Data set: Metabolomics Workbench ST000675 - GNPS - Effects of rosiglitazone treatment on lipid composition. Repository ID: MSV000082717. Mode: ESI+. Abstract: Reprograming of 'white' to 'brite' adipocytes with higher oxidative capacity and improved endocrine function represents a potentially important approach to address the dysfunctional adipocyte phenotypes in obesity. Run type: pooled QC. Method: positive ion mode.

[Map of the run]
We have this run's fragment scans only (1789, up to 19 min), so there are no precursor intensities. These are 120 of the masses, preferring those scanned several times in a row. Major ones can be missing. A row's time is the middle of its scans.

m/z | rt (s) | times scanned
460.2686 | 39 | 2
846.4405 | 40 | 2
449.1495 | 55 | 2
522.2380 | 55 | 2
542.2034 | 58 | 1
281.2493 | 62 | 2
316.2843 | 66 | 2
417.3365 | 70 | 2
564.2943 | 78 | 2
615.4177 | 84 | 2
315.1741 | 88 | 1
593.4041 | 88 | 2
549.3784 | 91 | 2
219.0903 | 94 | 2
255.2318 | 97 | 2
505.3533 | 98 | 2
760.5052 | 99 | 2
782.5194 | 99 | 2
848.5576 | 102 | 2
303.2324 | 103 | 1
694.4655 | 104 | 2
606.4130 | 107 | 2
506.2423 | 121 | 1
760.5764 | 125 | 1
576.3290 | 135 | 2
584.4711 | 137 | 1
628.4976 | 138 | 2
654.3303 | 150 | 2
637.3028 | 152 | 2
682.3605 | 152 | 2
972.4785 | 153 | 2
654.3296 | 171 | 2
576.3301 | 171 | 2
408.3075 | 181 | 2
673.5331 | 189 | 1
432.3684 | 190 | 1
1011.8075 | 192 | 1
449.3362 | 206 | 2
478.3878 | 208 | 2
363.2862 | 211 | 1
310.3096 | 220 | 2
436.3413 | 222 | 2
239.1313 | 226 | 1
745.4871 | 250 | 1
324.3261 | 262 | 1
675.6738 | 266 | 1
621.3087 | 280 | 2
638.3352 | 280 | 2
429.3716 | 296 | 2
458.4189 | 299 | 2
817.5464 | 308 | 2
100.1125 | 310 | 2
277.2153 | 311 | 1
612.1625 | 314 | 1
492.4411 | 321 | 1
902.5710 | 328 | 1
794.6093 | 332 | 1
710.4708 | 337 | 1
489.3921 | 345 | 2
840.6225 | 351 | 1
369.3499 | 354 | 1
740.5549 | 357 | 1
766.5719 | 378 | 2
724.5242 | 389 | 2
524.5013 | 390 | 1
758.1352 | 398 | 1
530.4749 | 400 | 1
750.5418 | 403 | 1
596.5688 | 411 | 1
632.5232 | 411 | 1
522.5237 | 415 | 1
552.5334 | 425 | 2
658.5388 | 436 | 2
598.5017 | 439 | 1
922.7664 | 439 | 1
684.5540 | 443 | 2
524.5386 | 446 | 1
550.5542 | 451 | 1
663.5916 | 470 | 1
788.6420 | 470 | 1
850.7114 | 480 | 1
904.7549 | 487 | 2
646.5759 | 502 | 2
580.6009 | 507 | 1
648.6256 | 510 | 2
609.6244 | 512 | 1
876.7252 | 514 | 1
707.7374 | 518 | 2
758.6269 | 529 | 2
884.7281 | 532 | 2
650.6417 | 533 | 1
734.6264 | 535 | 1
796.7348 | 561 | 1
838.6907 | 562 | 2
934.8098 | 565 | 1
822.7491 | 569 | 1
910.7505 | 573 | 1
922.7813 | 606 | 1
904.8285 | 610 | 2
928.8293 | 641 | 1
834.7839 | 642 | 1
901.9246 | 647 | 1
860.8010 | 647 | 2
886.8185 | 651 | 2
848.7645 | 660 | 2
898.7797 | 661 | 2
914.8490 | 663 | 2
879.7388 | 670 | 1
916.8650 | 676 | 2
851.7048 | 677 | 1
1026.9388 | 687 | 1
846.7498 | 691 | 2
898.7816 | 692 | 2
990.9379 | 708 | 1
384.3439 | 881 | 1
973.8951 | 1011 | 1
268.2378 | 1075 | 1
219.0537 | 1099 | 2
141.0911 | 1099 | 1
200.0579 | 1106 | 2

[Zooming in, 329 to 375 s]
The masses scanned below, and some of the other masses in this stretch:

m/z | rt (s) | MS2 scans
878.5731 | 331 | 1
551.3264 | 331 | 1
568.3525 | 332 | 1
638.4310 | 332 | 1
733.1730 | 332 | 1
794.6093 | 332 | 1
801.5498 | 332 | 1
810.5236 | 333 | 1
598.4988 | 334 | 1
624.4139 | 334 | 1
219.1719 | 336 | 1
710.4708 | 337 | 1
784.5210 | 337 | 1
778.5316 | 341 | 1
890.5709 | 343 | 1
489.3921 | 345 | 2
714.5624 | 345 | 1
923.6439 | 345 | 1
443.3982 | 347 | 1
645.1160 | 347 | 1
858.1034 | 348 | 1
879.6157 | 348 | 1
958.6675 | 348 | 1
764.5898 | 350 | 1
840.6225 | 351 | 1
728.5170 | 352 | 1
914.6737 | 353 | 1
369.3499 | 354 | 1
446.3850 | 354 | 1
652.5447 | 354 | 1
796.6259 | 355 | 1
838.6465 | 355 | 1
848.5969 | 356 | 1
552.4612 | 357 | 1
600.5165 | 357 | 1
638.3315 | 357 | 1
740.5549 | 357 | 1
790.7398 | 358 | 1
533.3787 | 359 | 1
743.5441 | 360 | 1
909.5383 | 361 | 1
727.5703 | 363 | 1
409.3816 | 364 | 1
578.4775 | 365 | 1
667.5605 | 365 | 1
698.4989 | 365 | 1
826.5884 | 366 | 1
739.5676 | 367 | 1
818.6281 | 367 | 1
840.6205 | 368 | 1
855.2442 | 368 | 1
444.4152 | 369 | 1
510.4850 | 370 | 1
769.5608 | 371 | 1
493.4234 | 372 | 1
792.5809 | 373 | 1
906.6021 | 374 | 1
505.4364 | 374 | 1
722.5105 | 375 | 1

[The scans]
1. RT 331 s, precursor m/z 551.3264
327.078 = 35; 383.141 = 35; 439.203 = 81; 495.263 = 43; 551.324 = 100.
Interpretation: Losses from the precursor: C4H8 to 495.263. Ranked ion formulas (unconfirmed): C34H48O4P+, score 0.30. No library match.

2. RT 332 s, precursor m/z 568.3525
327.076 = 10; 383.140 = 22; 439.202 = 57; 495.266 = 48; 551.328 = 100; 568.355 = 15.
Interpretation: C34H51NO4P+; most likely C34H47O4P as [M+NH4]+. No structure assigned. (p = 0.90).
Peaks: 327.076: C18H16O4P+; 383.140: C22H24O4P+ (loss of C12H27N); 439.202: C26H32O4P+ (loss of C8H19N); 495.266: C30H40O4P+ (loss of C4H11N); 551.328: C34H48O4P+ (loss of NH3); 568.355: C34H51NO4P+ precursor
Chance of each structure for C34H47O4P [M+NH4]+: bis(2,4-ditert-butylphenyl) phenyl phosphate, CC(C)(C)c1ccc(OP(=O)(Oc2ccccc2)Oc2ccc(C(C)(C)C)cc2C(C)(C)C)c(C(C)(C)C)c1 (22%); CC(C)(C)c1ccc(OP(=O)(Oc2ccc(C(C)(C)C)cc2)Oc2ccc(C(C)(C)C)cc2C(C)(C)C)cc1 (in silico) (12%); something else (66%)

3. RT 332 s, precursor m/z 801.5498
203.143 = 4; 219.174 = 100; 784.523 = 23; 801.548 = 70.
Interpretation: [M+NH4]+ of C48H69N3O6; best candidate, uncertain: Irganox 3114, CC(C)(C)c1cc(Cn2c(=O)n(Cc3cc(C(C)(C)C)c(O)c(C(C)(C)C)c3)c(=O)n(Cc3cc(C(C)(C)C)c(O)c(C(C)(C)C)c3)c2=O)cc(C(C)(C)C)c1O. (p = 0.66). Class: Benzene and substituted derivatives.
Peaks: 203.143: C14H19O+; 219.174: C15H23O+; 784.523: C48H70N3O6+ (loss of NH3); 801.548: C48H73N4O6+ precursor
Chance of each structure for C48H69N3O6 [M+NH4]+: Irganox 3114, CC(C)(C)c1cc(Cn2c(=O)n(Cc3cc(C(C)(C)C)c(O)c(C(C)(C)C)c3)c(=O)n(Cc3cc(C(C)(C)C)c(O)c(C(C)(C)C)c3)c2=O)cc(C(C)(C)C)c1O (66%); something else (34%)

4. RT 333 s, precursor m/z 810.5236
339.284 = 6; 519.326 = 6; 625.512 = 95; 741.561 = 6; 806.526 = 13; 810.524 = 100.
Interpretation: Ion formula probably C44H77NO10P+. (p = 0.81) Class: Glycerophospholipids.

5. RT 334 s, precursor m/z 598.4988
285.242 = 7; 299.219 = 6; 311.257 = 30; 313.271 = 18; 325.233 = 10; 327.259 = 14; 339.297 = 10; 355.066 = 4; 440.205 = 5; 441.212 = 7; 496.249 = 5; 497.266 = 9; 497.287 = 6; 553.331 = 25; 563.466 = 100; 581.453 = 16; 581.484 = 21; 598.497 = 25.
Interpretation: Ion formula probably C35H68NO6+. The call may need more than this one scan. (p = 0.53).
Peaks: 285.242: C17H33O3+; 311.257: C19H35O3+; 563.466: C35H63O5+ (loss of H2O + NH3); 598.497: C35H68NO6+ precursor

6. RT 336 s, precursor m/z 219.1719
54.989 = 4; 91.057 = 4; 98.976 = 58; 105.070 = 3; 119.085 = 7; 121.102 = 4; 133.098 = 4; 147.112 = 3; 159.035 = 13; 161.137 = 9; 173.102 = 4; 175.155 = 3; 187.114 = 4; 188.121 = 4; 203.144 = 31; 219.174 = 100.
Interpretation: No formula scored well. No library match.

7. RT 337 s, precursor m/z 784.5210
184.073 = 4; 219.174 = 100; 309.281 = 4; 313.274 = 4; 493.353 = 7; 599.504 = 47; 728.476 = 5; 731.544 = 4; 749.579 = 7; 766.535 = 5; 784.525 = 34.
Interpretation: Appears at about the same time as scan 3, and together they fit one molecule, C48H69N3O6, as [M+NH4]+ there and [M+H]+ here. The ion is then C48H70N3O6+.
Peaks: 219.174: C15H23O+; 309.281: C20H37O2+; 313.274: C19H37O3+; 493.353: C29H49O6+; 784.525: C48H70N3O6+ precursor

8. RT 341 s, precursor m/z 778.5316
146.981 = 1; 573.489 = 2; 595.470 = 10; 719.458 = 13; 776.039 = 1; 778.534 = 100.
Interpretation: Ion formula probably C42H78NNaO8P+. (p = 0.51).
Peaks: 573.489: C37H65O4+; 719.458: C39H69NaO8P+ (loss of C3H9N); 778.534: C42H78NNaO8P+ precursor

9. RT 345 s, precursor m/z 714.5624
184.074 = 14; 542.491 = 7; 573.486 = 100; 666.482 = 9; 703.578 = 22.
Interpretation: Ranked ion formulas (unconfirmed): C44H76NO6+, score 0.17. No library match.

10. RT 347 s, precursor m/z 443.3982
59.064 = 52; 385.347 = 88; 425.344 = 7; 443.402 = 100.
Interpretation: Ion formula probably C29H51N2O+. (p = 0.80). Class: Steroids and steroid derivatives. A better scan would help confirm this.
Peaks: 385.347: C27H45O+ (loss of C2H6N2); 443.402: C29H51N2O+ precursor

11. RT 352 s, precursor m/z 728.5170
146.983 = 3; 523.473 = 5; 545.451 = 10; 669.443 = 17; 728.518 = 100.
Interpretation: C38H76NNaO8P+; most likely C38H76NO8P as [M+Na]+. No structure assigned. (p = 0.75). Class: Glycerophospholipids.
Peaks: 146.983: C2H5NaO4P+; 669.443: C35H67NaO8P+ (loss of C3H9N); 728.518: C38H76NNaO8P+ precursor

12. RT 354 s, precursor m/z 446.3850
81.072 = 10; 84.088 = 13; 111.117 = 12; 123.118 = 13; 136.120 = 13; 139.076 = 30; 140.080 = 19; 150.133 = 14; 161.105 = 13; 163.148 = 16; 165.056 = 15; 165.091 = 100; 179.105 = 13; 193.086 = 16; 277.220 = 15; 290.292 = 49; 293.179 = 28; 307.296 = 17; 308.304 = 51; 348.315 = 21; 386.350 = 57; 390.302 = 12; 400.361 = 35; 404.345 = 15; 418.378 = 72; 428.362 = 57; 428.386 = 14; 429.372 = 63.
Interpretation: Fragments with one fitting formula: 163.148 C12H19+, 123.118 C9H15+, 111.117 C8H15+. No formula scored well. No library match.

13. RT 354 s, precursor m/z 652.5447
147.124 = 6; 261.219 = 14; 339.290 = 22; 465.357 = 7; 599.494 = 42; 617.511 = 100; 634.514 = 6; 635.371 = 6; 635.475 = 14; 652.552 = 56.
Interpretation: Ion formula probably C39H74NO6+.
Peaks: 339.290: C21H39O3+; 465.357: C28H49O5+ (loss of C11H25NO); 617.511: C39H69O5+ (loss of H2O + NH3); 652.552: C39H74NO6+ precursor

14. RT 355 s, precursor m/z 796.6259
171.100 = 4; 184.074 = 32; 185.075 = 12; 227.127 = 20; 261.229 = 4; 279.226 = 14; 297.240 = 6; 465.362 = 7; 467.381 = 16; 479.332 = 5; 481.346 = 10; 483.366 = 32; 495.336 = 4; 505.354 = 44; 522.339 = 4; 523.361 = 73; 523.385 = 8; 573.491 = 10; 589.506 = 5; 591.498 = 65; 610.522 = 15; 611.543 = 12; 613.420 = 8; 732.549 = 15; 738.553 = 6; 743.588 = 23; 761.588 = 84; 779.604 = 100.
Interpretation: Losses from the precursor: NH3 to 779.604, H2O + NH3 to 761.588. No formula scored well. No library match.

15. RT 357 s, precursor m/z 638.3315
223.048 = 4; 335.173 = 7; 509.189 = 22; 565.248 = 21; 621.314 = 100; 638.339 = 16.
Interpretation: Ion formula probably C33H54NO7P2+. (p = 0.59).
Peaks: 223.048: C4H17O6P2+; 335.173: C12H33O6P2+; 565.248: C29H43O7P2+ (loss of C4H11N); 621.314: C33H51O7P2+ (loss of NH3); 638.339: C33H54NO7P2+ precursor
Chance of each structure for C33H50O7P2 [M+NH4]+: CC(C)(C)c1ccc(OP2OCC3(CO2)COP(=O)(Oc2ccc(C(C)(C)C)cc2C(C)(C)C)OC3)c(C(C)(C)C)c1 (21%); something else (79%)

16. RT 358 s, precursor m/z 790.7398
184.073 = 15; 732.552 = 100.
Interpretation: Ion formula probably C54H96NO2+. Much of the strong signal is not assigned to this ion.

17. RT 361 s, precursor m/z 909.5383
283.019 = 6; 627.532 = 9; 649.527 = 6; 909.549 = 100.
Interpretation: Probably PI 38:4, C47H83O13P, as [M+Na]+. Another ion of the same compound would help confirm this. (p = 0.76).
Peaks: 283.019: C6H13NaO9P+; 909.549: C47H83NaO13P+ precursor

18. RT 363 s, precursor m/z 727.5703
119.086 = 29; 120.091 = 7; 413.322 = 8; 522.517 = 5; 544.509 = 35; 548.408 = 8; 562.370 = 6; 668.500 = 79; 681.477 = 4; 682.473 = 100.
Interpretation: Ion formula C39H81N2NaO6P+; adduct and structure open. (p = 0.91). Class: Sphingolipids.
Peaks: 119.086: C9H11+; 668.500: C36H72NNaO6P+ (loss of C3H9N)

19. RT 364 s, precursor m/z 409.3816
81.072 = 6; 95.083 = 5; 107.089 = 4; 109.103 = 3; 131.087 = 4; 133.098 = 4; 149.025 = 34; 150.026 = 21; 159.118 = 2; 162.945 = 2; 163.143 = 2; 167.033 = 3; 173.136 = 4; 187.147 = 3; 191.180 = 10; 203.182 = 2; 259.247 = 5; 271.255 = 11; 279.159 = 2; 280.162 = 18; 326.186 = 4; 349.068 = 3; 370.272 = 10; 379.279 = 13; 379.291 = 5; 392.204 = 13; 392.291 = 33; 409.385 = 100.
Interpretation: Ion formula probably C30H49+. The call may need more than this one scan. Much of the strong signal is not assigned to this ion.

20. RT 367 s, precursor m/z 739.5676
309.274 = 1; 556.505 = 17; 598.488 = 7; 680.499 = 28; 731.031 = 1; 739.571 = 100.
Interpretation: C40H81N2NaO6P+; most likely C40H81N2O6P as [M+Na]+. No structure assigned. (p = 0.88). Class: Sphingolipids.
Peaks: 556.505: C35H67NNaO2+ (loss of C5H14NO4P); 680.499: C37H72NNaO6P+ (loss of C3H9N); 739.571: C40H81N2NaO6P+ precursor

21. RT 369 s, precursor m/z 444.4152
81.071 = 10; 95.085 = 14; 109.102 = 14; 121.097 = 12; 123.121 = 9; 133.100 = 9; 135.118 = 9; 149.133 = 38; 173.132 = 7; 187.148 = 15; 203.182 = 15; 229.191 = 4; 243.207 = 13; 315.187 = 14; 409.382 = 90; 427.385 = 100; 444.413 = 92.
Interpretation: Fragments with one fitting formula: 173.132 C13H17+, 149.133 C11H17+, 135.118 C10H15+, 121.097 C4H13N2O2+, 95.085 C7H11+. No formula scored well. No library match.

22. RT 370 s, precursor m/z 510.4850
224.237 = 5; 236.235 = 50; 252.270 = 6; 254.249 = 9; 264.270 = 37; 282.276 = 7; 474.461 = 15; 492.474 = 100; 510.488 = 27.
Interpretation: A weak lead: Cer 32:1;O2, C32H63NO3, [M+H]+. (p = 0.65).
Peaks: 224.237: C15H30N+; 252.270: C17H34N+; 254.249: C16H32NO+; 264.270: C18H34N+; 492.474: C32H62NO2+ (loss of H2O); 510.488: C32H64NO3+ precursor

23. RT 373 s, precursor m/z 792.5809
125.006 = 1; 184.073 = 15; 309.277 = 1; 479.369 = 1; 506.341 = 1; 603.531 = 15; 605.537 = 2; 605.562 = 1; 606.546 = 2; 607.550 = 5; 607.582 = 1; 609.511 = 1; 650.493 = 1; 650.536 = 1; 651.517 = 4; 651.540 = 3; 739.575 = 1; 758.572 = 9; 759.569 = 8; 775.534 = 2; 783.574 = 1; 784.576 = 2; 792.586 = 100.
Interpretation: C46H83NO7P+; most likely C46H82NO7P as [M+H]+. No structure assigned. (p = 0.72). Class: Glycerophospholipids.
Peaks: 184.073: C5H15NO4P+; 309.277: C20H37O2+; 506.341: C29H49NO4P+; 603.531: C39H71O4+ (loss of C7H12NO3P); 606.546: C38H72NO4+ (loss of C8H11O3P); 607.582: C43H75O+ (loss of C3H8NO6P); 650.493: C38H69NO5P+ (loss of C8H14O2); 792.586: C46H83NO7P+ precursor

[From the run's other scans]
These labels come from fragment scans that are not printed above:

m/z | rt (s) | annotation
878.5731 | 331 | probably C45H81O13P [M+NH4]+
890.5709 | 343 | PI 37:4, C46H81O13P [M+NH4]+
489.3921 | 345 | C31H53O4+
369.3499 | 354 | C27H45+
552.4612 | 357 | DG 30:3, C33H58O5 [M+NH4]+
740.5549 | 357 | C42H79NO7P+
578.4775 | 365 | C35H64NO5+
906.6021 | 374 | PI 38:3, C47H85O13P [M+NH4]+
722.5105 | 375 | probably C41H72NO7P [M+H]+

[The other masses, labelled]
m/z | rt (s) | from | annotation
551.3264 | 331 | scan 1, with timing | probably [M+H]+ of the molecule that gives 568.3525 (C34H47O4P)
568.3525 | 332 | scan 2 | probably C34H47O4P [M+NH4]+
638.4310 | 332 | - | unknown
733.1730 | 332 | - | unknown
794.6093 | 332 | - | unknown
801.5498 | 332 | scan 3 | tentatively Irganox 3114, C48H69N3O6 [M+NH4]+, usually a lab contaminant
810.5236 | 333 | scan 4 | tentatively C44H77NO10P+
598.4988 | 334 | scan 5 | tentatively C35H68NO6+
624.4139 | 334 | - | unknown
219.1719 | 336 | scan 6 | unknown
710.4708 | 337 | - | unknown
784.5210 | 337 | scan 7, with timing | probably [M+H]+ of the molecule that gives 801.5498 (tentatively Irganox 3114), usually a lab contaminant
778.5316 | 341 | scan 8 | tentatively C42H78NNaO8P+
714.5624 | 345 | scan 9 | unknown
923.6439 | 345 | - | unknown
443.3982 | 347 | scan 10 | tentatively C29H51N2O+
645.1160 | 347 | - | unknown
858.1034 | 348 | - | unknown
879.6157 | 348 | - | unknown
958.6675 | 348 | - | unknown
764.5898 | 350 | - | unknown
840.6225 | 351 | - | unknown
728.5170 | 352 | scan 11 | probably C38H76NO8P [M+Na]+
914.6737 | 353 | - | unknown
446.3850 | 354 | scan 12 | unknown
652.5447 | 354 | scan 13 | tentatively C39H74NO6+
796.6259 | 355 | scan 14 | unknown
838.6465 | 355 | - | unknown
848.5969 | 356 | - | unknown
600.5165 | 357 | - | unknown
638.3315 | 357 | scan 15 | tentatively C33H54NO7P2+
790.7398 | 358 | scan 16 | tentatively C54H96NO2+ (the spectrum may be mixed)
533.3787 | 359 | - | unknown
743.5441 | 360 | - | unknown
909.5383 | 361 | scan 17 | likely PI 38:4, C47H83O13P [M+Na]+
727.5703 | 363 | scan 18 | C39H81N2NaO6P+
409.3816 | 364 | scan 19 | tentatively C30H49+ (the spectrum may be mixed)
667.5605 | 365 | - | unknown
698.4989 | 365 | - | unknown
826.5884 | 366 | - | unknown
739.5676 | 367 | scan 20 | probably C40H81N2O6P [M+Na]+
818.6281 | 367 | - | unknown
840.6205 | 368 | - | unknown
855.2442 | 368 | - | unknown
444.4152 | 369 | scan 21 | unknown
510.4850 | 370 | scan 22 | tentatively Cer 32:1;O2, C32H63NO3 [M+H]+
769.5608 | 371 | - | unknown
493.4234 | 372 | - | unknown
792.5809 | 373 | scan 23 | probably C46H82NO7P [M+H]+
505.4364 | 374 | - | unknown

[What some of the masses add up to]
- At 332 s, 2 masses probably come from one molecule, C34H47O4P: 568.3525 [M+NH4]+ and 551.3264 [M+H]+.
- At 332 s, 2 masses probably come from one molecule, tentatively Irganox 3114 (C48H69N3O6), usually a lab contaminant: 801.5498 [M+NH4]+ and 784.5210 [M+H]+.